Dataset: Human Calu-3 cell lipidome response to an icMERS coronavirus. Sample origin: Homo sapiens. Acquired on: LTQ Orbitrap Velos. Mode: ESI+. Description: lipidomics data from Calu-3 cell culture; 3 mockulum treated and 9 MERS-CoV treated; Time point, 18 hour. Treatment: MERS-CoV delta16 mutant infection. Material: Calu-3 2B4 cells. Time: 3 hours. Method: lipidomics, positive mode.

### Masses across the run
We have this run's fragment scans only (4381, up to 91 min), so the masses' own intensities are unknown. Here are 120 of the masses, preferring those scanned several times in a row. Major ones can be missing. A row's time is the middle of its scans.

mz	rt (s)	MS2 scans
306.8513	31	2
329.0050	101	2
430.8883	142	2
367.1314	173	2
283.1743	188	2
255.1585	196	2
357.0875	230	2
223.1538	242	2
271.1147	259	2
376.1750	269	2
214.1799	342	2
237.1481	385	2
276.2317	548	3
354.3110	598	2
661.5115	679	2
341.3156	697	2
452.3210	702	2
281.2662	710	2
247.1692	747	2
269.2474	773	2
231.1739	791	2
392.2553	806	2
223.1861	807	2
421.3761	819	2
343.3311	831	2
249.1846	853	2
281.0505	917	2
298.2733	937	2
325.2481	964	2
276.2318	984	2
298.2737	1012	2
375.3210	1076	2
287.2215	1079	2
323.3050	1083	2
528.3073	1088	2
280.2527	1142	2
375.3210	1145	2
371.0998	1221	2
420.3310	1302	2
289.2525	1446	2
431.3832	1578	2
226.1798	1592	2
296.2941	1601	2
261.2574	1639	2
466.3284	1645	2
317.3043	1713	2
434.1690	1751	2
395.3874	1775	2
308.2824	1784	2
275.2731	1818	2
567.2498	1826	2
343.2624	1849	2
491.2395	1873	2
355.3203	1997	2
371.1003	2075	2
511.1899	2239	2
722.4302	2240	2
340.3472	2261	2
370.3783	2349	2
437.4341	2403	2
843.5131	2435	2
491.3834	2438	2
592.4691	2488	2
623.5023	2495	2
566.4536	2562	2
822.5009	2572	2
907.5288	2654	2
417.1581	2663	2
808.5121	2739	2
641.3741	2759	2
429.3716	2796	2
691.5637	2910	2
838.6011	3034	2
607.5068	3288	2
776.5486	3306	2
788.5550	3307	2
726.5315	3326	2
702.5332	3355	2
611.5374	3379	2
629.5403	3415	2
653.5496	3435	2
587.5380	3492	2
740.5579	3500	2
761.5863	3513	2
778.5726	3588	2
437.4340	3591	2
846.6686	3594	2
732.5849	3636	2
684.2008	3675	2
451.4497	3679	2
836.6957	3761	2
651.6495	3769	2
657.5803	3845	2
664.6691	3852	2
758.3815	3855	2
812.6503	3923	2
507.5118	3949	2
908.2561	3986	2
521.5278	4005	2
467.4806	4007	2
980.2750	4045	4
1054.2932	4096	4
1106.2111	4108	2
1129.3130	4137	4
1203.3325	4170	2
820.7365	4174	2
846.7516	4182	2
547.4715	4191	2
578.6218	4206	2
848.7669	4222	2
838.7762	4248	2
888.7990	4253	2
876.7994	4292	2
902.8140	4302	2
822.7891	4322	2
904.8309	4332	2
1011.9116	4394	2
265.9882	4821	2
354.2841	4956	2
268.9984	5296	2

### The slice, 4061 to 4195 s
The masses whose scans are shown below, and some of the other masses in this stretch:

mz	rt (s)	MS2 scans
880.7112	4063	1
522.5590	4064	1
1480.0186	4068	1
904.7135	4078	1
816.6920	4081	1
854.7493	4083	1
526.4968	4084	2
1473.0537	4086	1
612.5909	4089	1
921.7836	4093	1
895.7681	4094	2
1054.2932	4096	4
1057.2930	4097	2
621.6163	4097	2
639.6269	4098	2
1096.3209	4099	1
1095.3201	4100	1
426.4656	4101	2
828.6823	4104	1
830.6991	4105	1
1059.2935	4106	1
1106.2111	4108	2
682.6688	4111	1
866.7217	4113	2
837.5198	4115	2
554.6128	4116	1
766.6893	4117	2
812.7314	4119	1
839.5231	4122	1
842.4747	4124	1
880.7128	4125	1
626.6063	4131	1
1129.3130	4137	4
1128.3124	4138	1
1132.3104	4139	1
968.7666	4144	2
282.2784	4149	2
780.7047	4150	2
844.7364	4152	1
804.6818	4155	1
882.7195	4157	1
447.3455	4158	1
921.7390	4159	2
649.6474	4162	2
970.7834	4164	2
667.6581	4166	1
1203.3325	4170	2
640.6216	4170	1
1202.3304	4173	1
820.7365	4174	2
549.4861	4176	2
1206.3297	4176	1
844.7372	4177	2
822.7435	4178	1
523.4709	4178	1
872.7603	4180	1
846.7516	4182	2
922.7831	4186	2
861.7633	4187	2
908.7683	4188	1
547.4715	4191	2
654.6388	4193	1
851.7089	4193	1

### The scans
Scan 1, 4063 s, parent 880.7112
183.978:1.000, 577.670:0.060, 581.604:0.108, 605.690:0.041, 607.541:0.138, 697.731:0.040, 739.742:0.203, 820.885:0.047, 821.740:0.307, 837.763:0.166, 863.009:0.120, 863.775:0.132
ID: Lipid PC O-42:1 (C50H100NO7P, [M+Na]+); chains and positions are not fixed. Another ion of the same compound would help confirm this. Estimated probability 0.92.
Peak formulas, by exact mass: 607.541 C35H76O5P+

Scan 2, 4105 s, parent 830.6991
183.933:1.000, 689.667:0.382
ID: Tentative composition C48H97NO7P+. A better scan would help confirm this. Some main peaks are unassigned, so the spectrum may be mixed.

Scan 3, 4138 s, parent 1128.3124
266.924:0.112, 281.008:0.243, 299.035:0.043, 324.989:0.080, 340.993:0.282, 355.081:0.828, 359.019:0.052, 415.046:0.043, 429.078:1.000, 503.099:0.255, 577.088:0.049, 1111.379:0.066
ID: Likely siloxane background ion. A better scan would help confirm this. Estimated probability 0.93.

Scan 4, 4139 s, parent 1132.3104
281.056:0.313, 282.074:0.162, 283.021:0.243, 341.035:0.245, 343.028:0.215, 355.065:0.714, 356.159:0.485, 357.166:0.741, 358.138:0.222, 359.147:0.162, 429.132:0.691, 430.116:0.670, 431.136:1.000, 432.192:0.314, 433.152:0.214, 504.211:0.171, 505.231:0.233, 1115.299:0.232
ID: Likely siloxane background ion. A better scan would help confirm this. Estimated probability 0.93.

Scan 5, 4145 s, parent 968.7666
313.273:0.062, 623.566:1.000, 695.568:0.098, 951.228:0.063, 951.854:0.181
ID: The ion is C63H102NO6+. A better scan would help confirm this.

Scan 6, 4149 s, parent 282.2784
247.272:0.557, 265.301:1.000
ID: Tentative composition C18H36NO+. Some main peaks are unassigned, so the spectrum may be mixed.

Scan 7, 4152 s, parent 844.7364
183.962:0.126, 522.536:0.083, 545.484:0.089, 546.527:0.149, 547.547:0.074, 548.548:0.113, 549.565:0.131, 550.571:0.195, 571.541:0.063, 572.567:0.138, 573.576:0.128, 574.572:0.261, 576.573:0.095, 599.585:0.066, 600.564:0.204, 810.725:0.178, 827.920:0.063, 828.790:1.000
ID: Tentative composition C53H98NO6+. Some main peaks are unassigned, so the spectrum may be mixed.

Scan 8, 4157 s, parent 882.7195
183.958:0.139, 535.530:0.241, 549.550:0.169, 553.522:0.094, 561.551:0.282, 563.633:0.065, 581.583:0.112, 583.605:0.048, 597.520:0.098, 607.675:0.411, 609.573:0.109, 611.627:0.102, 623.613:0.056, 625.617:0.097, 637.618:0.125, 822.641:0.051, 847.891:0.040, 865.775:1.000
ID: Tentative composition C50H100NNaO7P+. The selected precursor is its M+2 isotope peak.

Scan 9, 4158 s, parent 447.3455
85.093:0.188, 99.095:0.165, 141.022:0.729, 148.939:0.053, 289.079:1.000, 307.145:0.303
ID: Tentative composition C28H47O4+. A better scan would help confirm this. Some main peaks are unassigned, so the spectrum may be mixed.

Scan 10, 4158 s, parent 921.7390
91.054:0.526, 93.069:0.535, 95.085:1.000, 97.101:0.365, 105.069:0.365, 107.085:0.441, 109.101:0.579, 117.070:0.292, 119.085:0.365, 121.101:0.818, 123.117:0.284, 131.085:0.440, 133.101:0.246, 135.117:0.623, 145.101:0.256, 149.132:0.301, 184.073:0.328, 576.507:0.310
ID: Small ions: 149.132 C11H17+, 145.101 C11H13+, 135.117 C10H15+, 133.101 C10H13+, 131.085 C10H11+, 123.117 C9H15+, 121.101 C9H13+, 119.085 C9H11+, 117.070 C9H9+, 109.101 C8H13+, 107.085 C8H11+, 105.069 C8H9+, 97.101 C7H13+, 95.085 C7H11+, 93.069 C7H9+, 91.054 C7H7+. No confident formula. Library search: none.

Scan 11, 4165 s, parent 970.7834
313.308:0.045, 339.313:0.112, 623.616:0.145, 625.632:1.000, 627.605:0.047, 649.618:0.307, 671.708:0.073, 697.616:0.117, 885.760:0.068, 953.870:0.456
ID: Tentative composition C63H104NO6+.

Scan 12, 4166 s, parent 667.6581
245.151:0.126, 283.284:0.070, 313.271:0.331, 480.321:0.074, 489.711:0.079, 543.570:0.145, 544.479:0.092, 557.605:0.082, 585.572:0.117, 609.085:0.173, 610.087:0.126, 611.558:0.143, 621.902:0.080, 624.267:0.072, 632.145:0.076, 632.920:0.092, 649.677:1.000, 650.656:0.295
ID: Tentative composition C43H87O4+. A better scan would help confirm this.

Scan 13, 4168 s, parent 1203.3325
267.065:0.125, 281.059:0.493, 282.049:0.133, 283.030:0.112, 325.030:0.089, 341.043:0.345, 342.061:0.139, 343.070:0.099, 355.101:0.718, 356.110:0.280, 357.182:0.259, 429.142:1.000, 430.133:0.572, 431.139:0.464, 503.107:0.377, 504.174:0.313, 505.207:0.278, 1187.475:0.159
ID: Likely siloxane background ion. A better scan would help confirm this. Estimated probability 0.93.

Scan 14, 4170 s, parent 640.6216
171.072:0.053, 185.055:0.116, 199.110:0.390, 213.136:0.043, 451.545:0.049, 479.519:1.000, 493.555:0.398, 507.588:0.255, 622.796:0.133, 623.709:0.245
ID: Tentative composition C40H82NO4+.

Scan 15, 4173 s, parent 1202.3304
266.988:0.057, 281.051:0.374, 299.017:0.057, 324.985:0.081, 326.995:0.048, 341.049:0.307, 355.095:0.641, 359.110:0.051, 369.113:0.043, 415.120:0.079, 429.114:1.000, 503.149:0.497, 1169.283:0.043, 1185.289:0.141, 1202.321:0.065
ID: Likely siloxane background ion. A better scan would help confirm this. Estimated probability 0.93.

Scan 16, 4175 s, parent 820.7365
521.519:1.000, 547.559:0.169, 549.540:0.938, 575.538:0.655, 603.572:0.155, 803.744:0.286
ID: Tentative composition C51H98NO6+.

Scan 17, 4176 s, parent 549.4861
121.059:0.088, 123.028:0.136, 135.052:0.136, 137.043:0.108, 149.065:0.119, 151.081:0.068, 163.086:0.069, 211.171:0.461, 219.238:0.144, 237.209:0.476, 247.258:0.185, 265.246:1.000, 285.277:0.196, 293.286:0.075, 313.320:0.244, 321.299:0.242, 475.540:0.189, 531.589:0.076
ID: The ion is C35H65O4+. A better scan would help confirm this.

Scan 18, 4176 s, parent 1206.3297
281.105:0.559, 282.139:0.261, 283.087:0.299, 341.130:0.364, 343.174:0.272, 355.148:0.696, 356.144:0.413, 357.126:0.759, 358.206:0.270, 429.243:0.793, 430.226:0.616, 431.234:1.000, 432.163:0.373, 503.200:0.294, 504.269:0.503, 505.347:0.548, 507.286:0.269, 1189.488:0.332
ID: Likely siloxane background ion. A better scan would help confirm this. Estimated probability 0.93.

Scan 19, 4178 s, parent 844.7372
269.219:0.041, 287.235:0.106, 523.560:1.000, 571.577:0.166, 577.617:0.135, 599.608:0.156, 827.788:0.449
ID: Tentative composition C53H98NO6+. Some main peaks are unassigned, so the spectrum may be mixed.

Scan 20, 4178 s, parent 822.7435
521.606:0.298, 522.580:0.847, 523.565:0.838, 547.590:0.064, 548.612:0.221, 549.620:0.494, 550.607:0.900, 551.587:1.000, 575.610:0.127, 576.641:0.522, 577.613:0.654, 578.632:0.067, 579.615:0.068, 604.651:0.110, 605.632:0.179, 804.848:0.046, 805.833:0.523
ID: Tentative composition C51H98NO6+. The selected precursor is its M+2 isotope peak.

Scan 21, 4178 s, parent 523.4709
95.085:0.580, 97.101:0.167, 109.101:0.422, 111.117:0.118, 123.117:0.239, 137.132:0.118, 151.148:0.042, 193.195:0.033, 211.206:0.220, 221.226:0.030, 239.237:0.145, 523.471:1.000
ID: The ion is C33H63O4+. Estimated probability 0.96.
Peak formulas, by exact mass: 95.085 C7H11+; 97.101 C7H13+; 109.101 C8H13+; 111.117 C8H15+; 123.117 C9H15+; 137.132 C10H17+; 151.148 C11H19+; 193.195 C14H25+; 211.206 C14H27O+; 221.226 C16H29+; 239.237 C16H31O+; 523.471 C33H63O4+ precursor

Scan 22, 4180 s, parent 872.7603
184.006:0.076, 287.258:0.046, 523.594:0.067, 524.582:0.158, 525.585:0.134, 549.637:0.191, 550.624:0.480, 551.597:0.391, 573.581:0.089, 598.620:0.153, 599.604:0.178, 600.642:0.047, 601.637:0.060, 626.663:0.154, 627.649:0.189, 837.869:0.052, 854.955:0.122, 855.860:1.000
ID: Tentative composition C55H100NO6+. The selected precursor is its M+2 isotope peak.

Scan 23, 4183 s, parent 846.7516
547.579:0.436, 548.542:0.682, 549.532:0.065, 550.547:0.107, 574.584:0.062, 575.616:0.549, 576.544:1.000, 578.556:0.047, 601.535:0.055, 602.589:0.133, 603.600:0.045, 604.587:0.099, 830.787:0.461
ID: Tentative composition C53H100NO6+. A better scan would help confirm this. Estimated probability 0.84.
Peak formulas, by exact mass: 547.579 C38H75O+; 548.542 C36H70NO2+

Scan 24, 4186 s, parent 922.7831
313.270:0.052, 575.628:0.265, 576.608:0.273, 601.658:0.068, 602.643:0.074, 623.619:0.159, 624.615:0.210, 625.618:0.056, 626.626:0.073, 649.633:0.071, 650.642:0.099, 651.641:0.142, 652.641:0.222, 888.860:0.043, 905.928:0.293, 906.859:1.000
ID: Tentative composition C59H104NO6+. Some main peaks are unassigned, so the spectrum may be mixed.

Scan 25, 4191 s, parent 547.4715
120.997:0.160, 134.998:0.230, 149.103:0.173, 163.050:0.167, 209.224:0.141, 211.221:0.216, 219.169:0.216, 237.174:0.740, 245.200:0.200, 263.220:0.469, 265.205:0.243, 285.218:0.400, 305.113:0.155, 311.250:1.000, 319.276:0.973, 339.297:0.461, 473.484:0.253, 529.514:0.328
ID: The ion is C35H63O4+. A better scan would help confirm this.

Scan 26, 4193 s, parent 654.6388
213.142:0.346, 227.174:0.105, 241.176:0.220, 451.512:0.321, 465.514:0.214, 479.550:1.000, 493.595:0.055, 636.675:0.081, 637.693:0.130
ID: Likely inorganic or metal-containing ion. Estimated probability 0.65.

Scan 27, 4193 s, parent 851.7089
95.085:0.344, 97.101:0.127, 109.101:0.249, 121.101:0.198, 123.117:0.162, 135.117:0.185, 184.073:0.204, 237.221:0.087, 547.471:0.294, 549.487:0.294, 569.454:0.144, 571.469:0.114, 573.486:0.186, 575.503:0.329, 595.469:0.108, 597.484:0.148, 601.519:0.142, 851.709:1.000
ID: Small ions: 135.117 C10H15+, 123.117 C9H15+, 121.101 C9H13+, 109.101 C8H13+, 97.101 C7H13+, 95.085 C7H11+. No confident formula. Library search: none.

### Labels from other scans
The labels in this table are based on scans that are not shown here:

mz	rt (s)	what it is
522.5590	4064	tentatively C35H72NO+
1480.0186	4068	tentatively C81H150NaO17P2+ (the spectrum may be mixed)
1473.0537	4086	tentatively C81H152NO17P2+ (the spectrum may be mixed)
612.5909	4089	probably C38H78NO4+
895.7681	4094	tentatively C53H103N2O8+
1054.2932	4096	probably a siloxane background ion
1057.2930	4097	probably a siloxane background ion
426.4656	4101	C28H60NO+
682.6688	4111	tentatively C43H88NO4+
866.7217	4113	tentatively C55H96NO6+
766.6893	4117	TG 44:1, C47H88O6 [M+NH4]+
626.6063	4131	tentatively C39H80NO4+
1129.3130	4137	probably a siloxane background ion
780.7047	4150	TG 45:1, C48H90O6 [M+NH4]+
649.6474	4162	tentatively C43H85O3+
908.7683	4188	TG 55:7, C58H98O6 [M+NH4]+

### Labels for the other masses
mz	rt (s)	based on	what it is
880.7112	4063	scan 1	likely PC O-42:1, C50H100NO7P [M+Na]+
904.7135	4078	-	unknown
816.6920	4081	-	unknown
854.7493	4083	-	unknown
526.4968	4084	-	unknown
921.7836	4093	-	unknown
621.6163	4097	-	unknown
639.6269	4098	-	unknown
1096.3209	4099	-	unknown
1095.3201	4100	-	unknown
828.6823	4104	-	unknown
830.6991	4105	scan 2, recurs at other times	tentatively C48H97NO7P+ (the spectrum may be mixed) (perhaps background, or a peak's tail)
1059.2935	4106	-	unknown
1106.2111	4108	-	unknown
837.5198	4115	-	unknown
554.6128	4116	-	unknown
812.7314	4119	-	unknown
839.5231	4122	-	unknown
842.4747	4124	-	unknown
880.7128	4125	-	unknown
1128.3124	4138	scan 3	probably a siloxane background ion
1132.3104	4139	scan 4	probably a siloxane background ion
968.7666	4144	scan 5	probably C63H102NO6+
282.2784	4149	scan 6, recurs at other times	tentatively C18H36NO+ (the spectrum may be mixed) (perhaps background, or a peak's tail)
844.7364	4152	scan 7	tentatively C53H98NO6+ (the spectrum may be mixed)
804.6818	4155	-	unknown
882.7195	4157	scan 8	perhaps an isotope peak of C50H100NNaO7P+
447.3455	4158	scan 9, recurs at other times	tentatively C28H47O4+ (the spectrum may be mixed) (perhaps background, or a peak's tail)
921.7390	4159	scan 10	unknown
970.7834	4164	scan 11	tentatively C63H104NO6+
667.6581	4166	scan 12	tentatively C43H87O4+
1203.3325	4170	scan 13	probably a siloxane background ion
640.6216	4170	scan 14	tentatively C40H82NO4+
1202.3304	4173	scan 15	probably a siloxane background ion
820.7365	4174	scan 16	tentatively C51H98NO6+
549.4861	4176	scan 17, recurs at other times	probably C35H65O4+ (perhaps background, or a peak's tail)
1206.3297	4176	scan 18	probably a siloxane background ion
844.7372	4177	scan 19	tentatively C53H98NO6+ (the spectrum may be mixed)
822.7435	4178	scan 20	perhaps an isotope peak of C51H98NO6+
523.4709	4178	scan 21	C33H63O4+
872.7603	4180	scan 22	perhaps an isotope peak of C55H100NO6+
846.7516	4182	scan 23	tentatively C53H100NO6+
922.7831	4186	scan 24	tentatively C59H104NO6+ (the spectrum may be mixed)
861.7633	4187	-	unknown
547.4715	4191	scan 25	probably C35H63O4+
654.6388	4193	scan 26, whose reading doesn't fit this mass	unknown
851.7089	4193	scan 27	unknown